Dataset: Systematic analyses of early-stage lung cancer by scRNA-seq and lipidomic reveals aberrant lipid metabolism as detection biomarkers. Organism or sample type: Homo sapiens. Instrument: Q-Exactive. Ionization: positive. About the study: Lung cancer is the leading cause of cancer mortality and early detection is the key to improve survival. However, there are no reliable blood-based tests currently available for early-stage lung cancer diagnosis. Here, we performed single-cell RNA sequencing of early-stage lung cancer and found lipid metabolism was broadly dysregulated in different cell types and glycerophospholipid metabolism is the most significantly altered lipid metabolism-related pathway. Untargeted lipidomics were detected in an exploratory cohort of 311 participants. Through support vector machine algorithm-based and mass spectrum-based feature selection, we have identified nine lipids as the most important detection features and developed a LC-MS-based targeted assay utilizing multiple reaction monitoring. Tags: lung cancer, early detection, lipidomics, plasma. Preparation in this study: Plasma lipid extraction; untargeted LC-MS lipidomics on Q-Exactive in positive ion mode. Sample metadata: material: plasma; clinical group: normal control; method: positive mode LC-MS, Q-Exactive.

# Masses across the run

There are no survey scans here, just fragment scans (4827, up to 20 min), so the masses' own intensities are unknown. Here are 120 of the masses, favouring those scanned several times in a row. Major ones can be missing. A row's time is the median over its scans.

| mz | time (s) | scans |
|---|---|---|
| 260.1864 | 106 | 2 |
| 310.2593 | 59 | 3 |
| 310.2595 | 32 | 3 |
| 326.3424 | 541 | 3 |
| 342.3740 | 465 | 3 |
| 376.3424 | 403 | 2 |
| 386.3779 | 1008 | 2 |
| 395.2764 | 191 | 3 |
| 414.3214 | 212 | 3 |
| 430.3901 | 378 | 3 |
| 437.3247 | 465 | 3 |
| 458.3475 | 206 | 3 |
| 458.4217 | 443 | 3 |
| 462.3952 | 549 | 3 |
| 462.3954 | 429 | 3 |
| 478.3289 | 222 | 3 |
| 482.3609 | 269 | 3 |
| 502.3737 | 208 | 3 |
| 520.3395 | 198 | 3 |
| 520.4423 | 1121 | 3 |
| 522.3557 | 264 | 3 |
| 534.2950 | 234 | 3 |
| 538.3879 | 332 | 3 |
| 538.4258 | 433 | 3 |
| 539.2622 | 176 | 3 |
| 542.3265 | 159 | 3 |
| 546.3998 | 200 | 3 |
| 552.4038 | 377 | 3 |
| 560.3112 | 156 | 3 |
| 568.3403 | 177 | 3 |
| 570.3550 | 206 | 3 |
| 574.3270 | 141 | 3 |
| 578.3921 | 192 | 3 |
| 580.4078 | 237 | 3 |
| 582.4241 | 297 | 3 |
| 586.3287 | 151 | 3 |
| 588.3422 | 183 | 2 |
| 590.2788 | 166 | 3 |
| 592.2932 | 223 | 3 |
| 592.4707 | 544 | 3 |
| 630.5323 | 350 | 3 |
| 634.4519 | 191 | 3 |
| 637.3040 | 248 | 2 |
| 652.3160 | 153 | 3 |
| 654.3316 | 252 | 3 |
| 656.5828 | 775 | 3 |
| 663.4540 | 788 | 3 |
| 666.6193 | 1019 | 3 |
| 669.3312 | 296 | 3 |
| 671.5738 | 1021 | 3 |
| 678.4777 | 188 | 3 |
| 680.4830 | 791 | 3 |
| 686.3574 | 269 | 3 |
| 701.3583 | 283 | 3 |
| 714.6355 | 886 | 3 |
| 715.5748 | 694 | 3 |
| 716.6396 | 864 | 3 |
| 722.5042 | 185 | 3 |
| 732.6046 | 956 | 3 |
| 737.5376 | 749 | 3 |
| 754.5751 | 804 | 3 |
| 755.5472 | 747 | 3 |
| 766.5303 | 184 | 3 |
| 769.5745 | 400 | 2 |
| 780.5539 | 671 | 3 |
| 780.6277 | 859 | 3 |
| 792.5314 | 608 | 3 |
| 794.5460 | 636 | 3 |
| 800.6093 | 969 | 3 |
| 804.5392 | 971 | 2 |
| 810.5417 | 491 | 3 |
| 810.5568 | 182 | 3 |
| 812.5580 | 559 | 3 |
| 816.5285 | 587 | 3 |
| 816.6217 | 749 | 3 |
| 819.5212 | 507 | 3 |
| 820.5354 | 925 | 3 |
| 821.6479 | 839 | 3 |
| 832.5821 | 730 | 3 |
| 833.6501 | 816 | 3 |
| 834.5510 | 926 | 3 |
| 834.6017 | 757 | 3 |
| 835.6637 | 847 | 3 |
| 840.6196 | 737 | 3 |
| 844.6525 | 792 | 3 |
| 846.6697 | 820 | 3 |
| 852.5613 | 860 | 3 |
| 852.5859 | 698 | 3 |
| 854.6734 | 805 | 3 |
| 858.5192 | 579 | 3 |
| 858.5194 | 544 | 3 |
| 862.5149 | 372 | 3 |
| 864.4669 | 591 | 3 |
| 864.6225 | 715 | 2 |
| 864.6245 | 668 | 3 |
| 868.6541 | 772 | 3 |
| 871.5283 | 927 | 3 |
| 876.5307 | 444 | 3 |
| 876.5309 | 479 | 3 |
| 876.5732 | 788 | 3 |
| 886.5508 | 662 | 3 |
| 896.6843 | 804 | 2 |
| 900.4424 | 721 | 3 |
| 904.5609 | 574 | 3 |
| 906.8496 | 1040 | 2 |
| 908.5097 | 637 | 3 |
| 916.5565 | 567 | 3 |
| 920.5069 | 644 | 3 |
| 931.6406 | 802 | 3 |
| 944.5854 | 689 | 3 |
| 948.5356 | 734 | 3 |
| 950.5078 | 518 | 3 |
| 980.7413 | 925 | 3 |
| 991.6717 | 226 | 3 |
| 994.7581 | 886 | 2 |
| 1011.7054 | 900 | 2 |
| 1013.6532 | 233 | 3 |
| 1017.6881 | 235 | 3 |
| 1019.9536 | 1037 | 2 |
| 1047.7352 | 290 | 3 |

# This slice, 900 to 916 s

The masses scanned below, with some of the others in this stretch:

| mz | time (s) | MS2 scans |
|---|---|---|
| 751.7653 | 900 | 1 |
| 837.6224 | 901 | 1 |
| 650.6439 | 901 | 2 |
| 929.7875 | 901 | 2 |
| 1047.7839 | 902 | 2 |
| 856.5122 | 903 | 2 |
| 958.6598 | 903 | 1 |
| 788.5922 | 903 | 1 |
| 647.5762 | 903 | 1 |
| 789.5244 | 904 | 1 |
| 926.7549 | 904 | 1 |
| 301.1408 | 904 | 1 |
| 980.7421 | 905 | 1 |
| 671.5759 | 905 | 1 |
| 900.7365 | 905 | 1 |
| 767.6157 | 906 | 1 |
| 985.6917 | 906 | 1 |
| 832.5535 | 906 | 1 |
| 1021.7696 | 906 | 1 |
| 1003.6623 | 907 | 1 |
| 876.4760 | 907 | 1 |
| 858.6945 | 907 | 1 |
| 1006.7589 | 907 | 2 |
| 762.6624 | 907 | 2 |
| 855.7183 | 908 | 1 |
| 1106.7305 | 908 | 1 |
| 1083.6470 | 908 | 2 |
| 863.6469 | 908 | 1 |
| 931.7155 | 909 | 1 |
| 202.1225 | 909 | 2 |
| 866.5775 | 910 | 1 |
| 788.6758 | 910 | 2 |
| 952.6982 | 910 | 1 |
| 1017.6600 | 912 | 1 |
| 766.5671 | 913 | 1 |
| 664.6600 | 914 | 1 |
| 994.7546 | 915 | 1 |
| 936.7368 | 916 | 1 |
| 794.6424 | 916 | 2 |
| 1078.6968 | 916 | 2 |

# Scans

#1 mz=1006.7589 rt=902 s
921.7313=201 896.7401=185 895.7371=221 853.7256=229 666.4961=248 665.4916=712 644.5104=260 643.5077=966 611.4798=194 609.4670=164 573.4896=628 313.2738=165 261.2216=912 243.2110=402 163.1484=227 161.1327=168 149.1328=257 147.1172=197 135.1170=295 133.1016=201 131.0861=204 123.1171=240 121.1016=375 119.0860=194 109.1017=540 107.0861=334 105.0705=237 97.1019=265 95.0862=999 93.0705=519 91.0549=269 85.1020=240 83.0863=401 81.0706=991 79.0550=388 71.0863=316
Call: Fragments with one fitting formula: 133.1016 C10H13+, 131.0861 C10H11+, 121.1016 C9H13+, 119.0860 C9H11+, 109.1017 C8H13+, 107.0861 C8H11+, 105.0705 C8H9+, 97.1019 C7H13+, 95.0862 C7H11+, 93.0705 C7H9+, 91.0549 C7H7+, 85.1020 C6H13+, 83.0863 C6H11+, 81.0706 C6H9+, 79.0550 C6H7+, 71.0863 C5H11+. Commonly read as 91.0549 (benzyl or tropylium), though other structures fit.

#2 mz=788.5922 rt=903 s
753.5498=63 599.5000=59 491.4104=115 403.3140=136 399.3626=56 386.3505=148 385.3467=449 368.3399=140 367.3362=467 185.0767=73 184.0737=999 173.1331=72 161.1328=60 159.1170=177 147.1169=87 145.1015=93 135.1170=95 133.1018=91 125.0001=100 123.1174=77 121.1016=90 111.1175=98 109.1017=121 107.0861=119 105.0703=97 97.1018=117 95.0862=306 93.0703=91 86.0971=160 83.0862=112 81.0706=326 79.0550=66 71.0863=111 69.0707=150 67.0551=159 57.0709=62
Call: Fragments with one fitting formula: 133.1018 C10H13+, 123.1174 C9H15+, 121.1016 C9H13+, 111.1175 C8H15+, 109.1017 C8H13+, 107.0861 C8H11+, 105.0703 C8H9+, 97.1018 C7H13+, 95.0862 C7H11+, 93.0703 C7H9+, 86.0971 C5H12N+, 83.0862 C6H11+, 81.0706 C6H9+, 79.0550 C6H7+, 71.0863 C5H11+, 69.0707 C5H9+, 67.0551 C5H7+, 57.0709 C4H9+.

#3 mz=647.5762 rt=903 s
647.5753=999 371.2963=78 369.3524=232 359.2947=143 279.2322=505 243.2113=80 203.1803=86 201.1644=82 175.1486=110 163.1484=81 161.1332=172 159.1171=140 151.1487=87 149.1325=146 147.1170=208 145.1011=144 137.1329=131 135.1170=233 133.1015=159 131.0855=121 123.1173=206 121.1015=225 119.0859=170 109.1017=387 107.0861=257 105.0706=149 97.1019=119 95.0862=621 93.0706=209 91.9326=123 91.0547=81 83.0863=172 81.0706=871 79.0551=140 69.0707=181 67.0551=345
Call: A weak lead: CE 18:3, C45H74O2, [M+H]+.
Peaks:
  647.5753 C45H75O2+ (precursor)
  371.2963 C25H39O2+
  369.3524 C27H45+
  359.2947 C24H39O2+
  279.2322 C18H31O2+
  243.2113 C18H27+
  203.1803 C15H23+
  201.1644 C15H21+
  175.1486 C13H19+
  163.1484 C12H19+
  161.1332 C12H17+
  159.1171 C12H15+
  151.1487 C11H19+
  149.1325 C11H17+
  147.1170 C11H15+
  145.1011 C11H13+
  137.1329 C10H17+
  135.1170 C10H15+
  133.1015 C10H13+
  131.0855 C10H11+
  123.1173 C9H15+
  121.1015 C9H13+
  119.0859 C9H11+
  109.1017 C8H13+
  107.0861 C8H11+
  105.0706 C8H9+
  97.1019 C7H13+
  95.0862 C7H11+
  93.0706 C7H9+
  91.0547 C7H7+
  83.0863 C6H11+
  81.0706 C6H9+
  79.0551 C6H7+
  69.0707 C5H9+
  67.0551 C5H7+

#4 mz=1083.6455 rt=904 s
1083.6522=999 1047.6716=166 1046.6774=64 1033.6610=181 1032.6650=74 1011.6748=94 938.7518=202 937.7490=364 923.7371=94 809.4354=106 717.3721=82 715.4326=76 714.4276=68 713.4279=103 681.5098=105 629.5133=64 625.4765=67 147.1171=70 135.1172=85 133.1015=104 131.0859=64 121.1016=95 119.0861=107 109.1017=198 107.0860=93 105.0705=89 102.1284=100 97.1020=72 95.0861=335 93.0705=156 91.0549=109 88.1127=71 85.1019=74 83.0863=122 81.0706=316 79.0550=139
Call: Neutral losses: HCl to 1047.6716. Fragments with one fitting formula: 135.1172 C10H15+, 131.0859 C10H11+, 121.1016 C9H13+, 119.0861 C9H11+, 109.1017 C8H13+, 107.0860 C8H11+, 105.0705 C8H9+, 102.1284 C6H16N+, 97.1020 C7H13+, 95.0861 C7H11+, 93.0705 C7H9+, 91.0549 C7H7+, 88.1127 C5H14N+, 85.1019 C6H13+, 83.0863 C6H11+, 81.0706 C6H9+, 79.0550 C6H7+. Commonly read as 91.0549 (benzyl or tropylium), though other structures fit.

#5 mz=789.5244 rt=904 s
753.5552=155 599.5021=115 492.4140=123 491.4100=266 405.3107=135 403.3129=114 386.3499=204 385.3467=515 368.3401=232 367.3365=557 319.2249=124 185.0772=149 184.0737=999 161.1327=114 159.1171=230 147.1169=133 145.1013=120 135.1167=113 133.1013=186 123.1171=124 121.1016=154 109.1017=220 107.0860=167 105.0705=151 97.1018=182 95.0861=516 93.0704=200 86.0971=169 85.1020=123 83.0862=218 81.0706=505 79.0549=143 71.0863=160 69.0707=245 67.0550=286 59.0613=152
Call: Neutral losses: HCl to 753.5552. Fragments with one fitting formula: 121.1016 C9H13+, 109.1017 C8H13+, 107.0860 C8H11+, 105.0705 C8H9+, 97.1018 C7H13+, 95.0861 C7H11+, 93.0704 C7H9+, 86.0971 C5H12N+, 85.1020 C6H13+, 83.0862 C6H11+, 81.0706 C6H9+, 79.0549 C6H7+, 71.0863 C5H11+, 69.0707 C5H9+, 67.0550 C5H7+, 59.0613 C2H7N2+.

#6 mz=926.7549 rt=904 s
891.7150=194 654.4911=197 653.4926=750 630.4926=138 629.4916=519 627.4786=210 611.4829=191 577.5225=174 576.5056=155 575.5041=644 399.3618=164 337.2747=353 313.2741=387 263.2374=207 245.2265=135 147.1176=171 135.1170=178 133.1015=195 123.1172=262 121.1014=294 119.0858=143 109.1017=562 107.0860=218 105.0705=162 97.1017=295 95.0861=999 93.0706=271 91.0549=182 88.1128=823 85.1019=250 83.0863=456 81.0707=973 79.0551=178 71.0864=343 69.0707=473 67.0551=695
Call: Ion formula probably C61H100NO5+. Another ion of the same compound would help confirm this.
Peaks:
  654.4911 C44H64NO3+
  653.4926 C45H65O3+
  629.4916 C43H65O3+
  627.4786 C43H63O3+
  611.4829 C43H63O2+
  577.5225 C37H69O4+
  575.5041 C37H67O4+
  399.3618 C28H47O+
  337.2747 C21H37O3+
  313.2741 C19H37O3+
  263.2374 C18H31O+
  245.2265 C18H29+
  147.1176 C11H15+
  135.1170 C10H15+
  133.1015 C10H13+
  123.1172 C9H15+
  121.1014 C9H13+
  119.0858 C9H11+
  109.1017 C8H13+
  107.0860 C8H11+
  105.0705 C8H9+
  97.1017 C7H13+
  95.0861 C7H11+
  93.0706 C7H9+
  91.0549 C7H7+
  88.1128 C5H14N+
  85.1019 C6H13+
  83.0863 C6H11+
  81.0707 C6H9+
  79.0551 C6H7+
  71.0864 C5H11+
  69.0707 C5H9+
  67.0551 C5H7+

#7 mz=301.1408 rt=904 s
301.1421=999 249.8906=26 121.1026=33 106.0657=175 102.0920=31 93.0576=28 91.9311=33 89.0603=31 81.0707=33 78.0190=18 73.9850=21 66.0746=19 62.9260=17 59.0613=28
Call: Ion formula probably C16H22NaO4+. This scan alone may not settle the call.

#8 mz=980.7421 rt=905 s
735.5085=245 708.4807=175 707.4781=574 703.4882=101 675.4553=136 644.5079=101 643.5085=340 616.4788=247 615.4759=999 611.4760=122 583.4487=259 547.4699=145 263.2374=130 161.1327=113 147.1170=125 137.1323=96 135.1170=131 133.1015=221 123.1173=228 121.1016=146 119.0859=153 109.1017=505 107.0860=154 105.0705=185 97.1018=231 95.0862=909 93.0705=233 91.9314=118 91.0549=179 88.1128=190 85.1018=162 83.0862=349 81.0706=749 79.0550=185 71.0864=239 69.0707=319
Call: Fragments with one fitting formula: 123.1173 C9H15+, 121.1016 C9H13+, 119.0859 C9H11+, 109.1017 C8H13+, 107.0860 C8H11+, 105.0705 C8H9+, 97.1018 C7H13+, 95.0862 C7H11+, 93.0705 C7H9+, 91.0549 C7H7+, 88.1128 C5H14N+, 85.1018 C6H13+, 83.0862 C6H11+, 81.0706 C6H9+, 79.0550 C6H7+, 71.0864 C5H11+, 69.0707 C5H9+. Commonly read as 91.0549 (benzyl or tropylium), though other structures fit.

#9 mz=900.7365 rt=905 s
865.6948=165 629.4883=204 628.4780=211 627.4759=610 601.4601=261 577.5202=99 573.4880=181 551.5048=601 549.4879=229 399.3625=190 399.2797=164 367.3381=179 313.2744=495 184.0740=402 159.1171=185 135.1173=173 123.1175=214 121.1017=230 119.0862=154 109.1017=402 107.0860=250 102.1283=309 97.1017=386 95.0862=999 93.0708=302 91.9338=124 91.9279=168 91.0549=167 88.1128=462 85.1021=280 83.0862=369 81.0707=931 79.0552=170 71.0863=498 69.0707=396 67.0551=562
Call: Fragments with one fitting formula: 135.1173 C10H15+, 123.1175 C9H15+, 121.1017 C9H13+, 119.0862 C9H11+, 109.1017 C8H13+, 107.0860 C8H11+, 102.1283 C6H16N+, 97.1017 C7H13+, 95.0862 C7H11+, 93.0708 C7H9+, 91.0549 C7H7+, 88.1128 C5H14N+, 85.1021 C6H13+, 83.0862 C6H11+, 81.0707 C6H9+, 79.0552 C6H7+, 71.0863 C5H11+, 69.0707 C5H9+, 67.0551 C5H7+. Commonly read as 91.0549 (benzyl or tropylium), though other structures fit.

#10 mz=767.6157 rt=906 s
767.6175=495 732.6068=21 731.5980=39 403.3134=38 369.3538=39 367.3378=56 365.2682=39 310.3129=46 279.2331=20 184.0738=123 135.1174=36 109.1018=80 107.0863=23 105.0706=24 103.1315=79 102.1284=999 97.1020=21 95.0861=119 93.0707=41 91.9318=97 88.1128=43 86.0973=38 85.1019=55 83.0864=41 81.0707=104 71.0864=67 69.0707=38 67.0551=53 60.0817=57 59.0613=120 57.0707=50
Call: The ion is C47H84NaO6+. Another ion of the same compound would help confirm this. Much of the strong signal is not assigned to this ion.

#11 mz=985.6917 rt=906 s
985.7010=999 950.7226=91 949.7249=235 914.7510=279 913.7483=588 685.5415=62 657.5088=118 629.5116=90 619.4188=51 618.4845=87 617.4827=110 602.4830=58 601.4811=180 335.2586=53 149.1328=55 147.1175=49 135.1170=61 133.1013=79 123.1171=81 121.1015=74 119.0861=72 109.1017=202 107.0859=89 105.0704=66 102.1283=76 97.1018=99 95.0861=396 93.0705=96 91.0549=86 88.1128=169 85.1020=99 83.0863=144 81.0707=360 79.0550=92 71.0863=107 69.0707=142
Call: Neutral losses: HCl to 949.7249. Fragments with one fitting formula: 147.1175 C11H15+, 121.1015 C9H13+, 119.0861 C9H11+, 109.1017 C8H13+, 107.0859 C8H11+, 105.0704 C8H9+, 102.1283 C6H16N+, 97.1018 C7H13+, 95.0861 C7H11+, 93.0705 C7H9+, 91.0549 C7H7+, 88.1128 C5H14N+, 85.1020 C6H13+, 83.0863 C6H11+, 81.0707 C6H9+, 79.0550 C6H7+, 71.0863 C5H11+, 69.0707 C5H9+.

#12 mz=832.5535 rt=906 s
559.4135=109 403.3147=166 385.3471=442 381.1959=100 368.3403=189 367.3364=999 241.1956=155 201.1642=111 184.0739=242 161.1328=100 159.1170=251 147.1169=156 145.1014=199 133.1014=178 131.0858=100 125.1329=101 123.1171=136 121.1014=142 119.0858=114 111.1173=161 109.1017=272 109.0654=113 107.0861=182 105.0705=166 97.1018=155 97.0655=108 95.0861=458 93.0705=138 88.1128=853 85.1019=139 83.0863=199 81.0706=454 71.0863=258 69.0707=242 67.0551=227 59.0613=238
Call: Fragments with one fitting formula: 125.1329 C9H17+, 111.1173 C8H15+, 109.1017 C8H13+, 107.0861 C8H11+, 105.0705 C8H9+, 97.1018 C7H13+, 95.0861 C7H11+, 93.0705 C7H9+, 88.1128 C5H14N+, 85.1019 C6H13+, 83.0863 C6H11+, 81.0706 C6H9+, 71.0863 C5H11+, 69.0707 C5H9+, 67.0551 C5H7+, 59.0613 C2H7N2+.

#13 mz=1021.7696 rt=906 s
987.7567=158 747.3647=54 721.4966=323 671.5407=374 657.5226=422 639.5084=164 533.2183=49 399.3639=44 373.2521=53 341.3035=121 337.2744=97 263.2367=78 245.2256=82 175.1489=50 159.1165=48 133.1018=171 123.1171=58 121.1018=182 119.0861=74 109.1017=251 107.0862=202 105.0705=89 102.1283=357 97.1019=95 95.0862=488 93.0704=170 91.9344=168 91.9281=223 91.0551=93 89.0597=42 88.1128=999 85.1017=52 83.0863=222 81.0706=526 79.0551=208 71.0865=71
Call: Fragments with one fitting formula: 133.1018 C10H13+, 121.1018 C9H13+, 119.0861 C9H11+, 109.1017 C8H13+, 107.0862 C8H11+, 105.0705 C8H9+, 102.1283 C6H16N+, 97.1019 C7H13+, 95.0862 C7H11+, 93.0704 C7H9+, 91.0551 C7H7+, 88.1128 C5H14N+, 85.1017 C6H13+, 83.0863 C6H11+, 81.0706 C6H9+, 79.0551 C6H7+, 71.0865 C5H11+.

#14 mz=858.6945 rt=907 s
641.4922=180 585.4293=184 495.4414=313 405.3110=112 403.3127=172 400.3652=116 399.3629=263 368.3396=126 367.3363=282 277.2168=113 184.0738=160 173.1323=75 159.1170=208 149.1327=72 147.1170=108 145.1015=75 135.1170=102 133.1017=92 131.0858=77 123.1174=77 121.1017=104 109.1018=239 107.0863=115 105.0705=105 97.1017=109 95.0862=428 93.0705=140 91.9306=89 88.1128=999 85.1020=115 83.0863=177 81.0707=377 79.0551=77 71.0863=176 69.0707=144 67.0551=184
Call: Fragments with one fitting formula: 133.1017 C10H13+, 123.1174 C9H15+, 121.1017 C9H13+, 109.1018 C8H13+, 107.0863 C8H11+, 105.0705 C8H9+, 97.1017 C7H13+, 95.0862 C7H11+, 93.0705 C7H9+, 88.1128 C5H14N+, 85.1020 C6H13+, 83.0863 C6H11+, 81.0707 C6H9+, 79.0551 C6H7+, 71.0863 C5H11+, 69.0707 C5H9+, 67.0551 C5H7+.

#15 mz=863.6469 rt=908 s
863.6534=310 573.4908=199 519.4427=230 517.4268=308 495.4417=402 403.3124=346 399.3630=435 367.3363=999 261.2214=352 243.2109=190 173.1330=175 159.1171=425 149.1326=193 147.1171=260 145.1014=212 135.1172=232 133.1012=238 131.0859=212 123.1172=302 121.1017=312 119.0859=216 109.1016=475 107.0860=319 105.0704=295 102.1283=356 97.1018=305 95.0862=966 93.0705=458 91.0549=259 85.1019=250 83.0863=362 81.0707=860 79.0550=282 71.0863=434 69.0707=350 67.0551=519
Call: Fragments with one fitting formula: 131.0859 C10H11+, 123.1172 C9H15+, 121.1017 C9H13+, 119.0859 C9H11+, 109.1016 C8H13+, 107.0860 C8H11+, 105.0704 C8H9+, 102.1283 C6H16N+, 97.1018 C7H13+, 95.0862 C7H11+, 93.0705 C7H9+, 91.0549 C7H7+, 85.1019 C6H13+, 83.0863 C6H11+, 81.0707 C6H9+, 79.0550 C6H7+, 71.0863 C5H11+, 69.0707 C5H9+, 67.0551 C5H7+. Commonly read as 91.0549 (benzyl or tropylium), though other structures fit.

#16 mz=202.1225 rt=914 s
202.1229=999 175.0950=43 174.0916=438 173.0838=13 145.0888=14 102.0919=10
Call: [M+H]+ of C13H15NO; best candidate, uncertain: 6-ethoxy-2,4-dimethylquinoline, CCOc1ccc2nc(C)cc(C)c2c1.
Structure candidates for C13H15NO [M+H]+, most likely first:
  67% 6-ethoxy-2,4-dimethylquinoline, CCOc1ccc2nc(C)cc(C)c2c1
  33% none of these
Peaks:
  202.1229 C13H16NO+ (precursor)
  174.0916 C11H12NO+ loss of C2H4

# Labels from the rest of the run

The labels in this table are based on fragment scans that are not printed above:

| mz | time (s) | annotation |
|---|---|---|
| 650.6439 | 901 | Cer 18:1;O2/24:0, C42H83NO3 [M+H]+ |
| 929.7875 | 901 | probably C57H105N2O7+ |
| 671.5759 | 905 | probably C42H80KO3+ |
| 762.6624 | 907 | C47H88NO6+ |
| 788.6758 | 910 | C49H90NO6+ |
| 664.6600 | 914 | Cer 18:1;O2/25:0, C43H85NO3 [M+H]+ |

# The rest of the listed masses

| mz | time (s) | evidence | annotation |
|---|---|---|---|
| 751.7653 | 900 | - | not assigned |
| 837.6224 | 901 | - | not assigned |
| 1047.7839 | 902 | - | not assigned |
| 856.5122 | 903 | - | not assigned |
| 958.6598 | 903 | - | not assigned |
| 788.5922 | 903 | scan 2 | not assigned |
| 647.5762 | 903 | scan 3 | tentatively CE 18:3, C45H74O2 [M+H]+ |
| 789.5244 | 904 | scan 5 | not assigned |
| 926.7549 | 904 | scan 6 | tentatively C61H100NO5+ |
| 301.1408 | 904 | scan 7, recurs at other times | tentatively C16H22NaO4+ (perhaps background, or a peak's tail) |
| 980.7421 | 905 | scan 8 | not assigned |
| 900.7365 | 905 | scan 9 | not assigned |
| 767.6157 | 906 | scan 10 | probably C47H84NaO6+ (the spectrum may be mixed) |
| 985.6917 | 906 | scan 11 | not assigned |
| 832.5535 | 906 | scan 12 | not assigned |
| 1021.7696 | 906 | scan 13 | not assigned |
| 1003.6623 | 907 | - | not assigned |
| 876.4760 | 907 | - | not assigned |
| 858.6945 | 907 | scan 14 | not assigned |
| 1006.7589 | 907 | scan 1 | not assigned |
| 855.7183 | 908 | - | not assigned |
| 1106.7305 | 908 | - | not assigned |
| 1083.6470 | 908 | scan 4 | not assigned |
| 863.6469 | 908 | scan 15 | not assigned |
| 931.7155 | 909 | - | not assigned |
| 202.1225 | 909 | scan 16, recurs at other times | tentatively 6-ethoxy-2,4-dimethylquinoline, C13H15NO [M+H]+ (perhaps background, or a peak's tail) |
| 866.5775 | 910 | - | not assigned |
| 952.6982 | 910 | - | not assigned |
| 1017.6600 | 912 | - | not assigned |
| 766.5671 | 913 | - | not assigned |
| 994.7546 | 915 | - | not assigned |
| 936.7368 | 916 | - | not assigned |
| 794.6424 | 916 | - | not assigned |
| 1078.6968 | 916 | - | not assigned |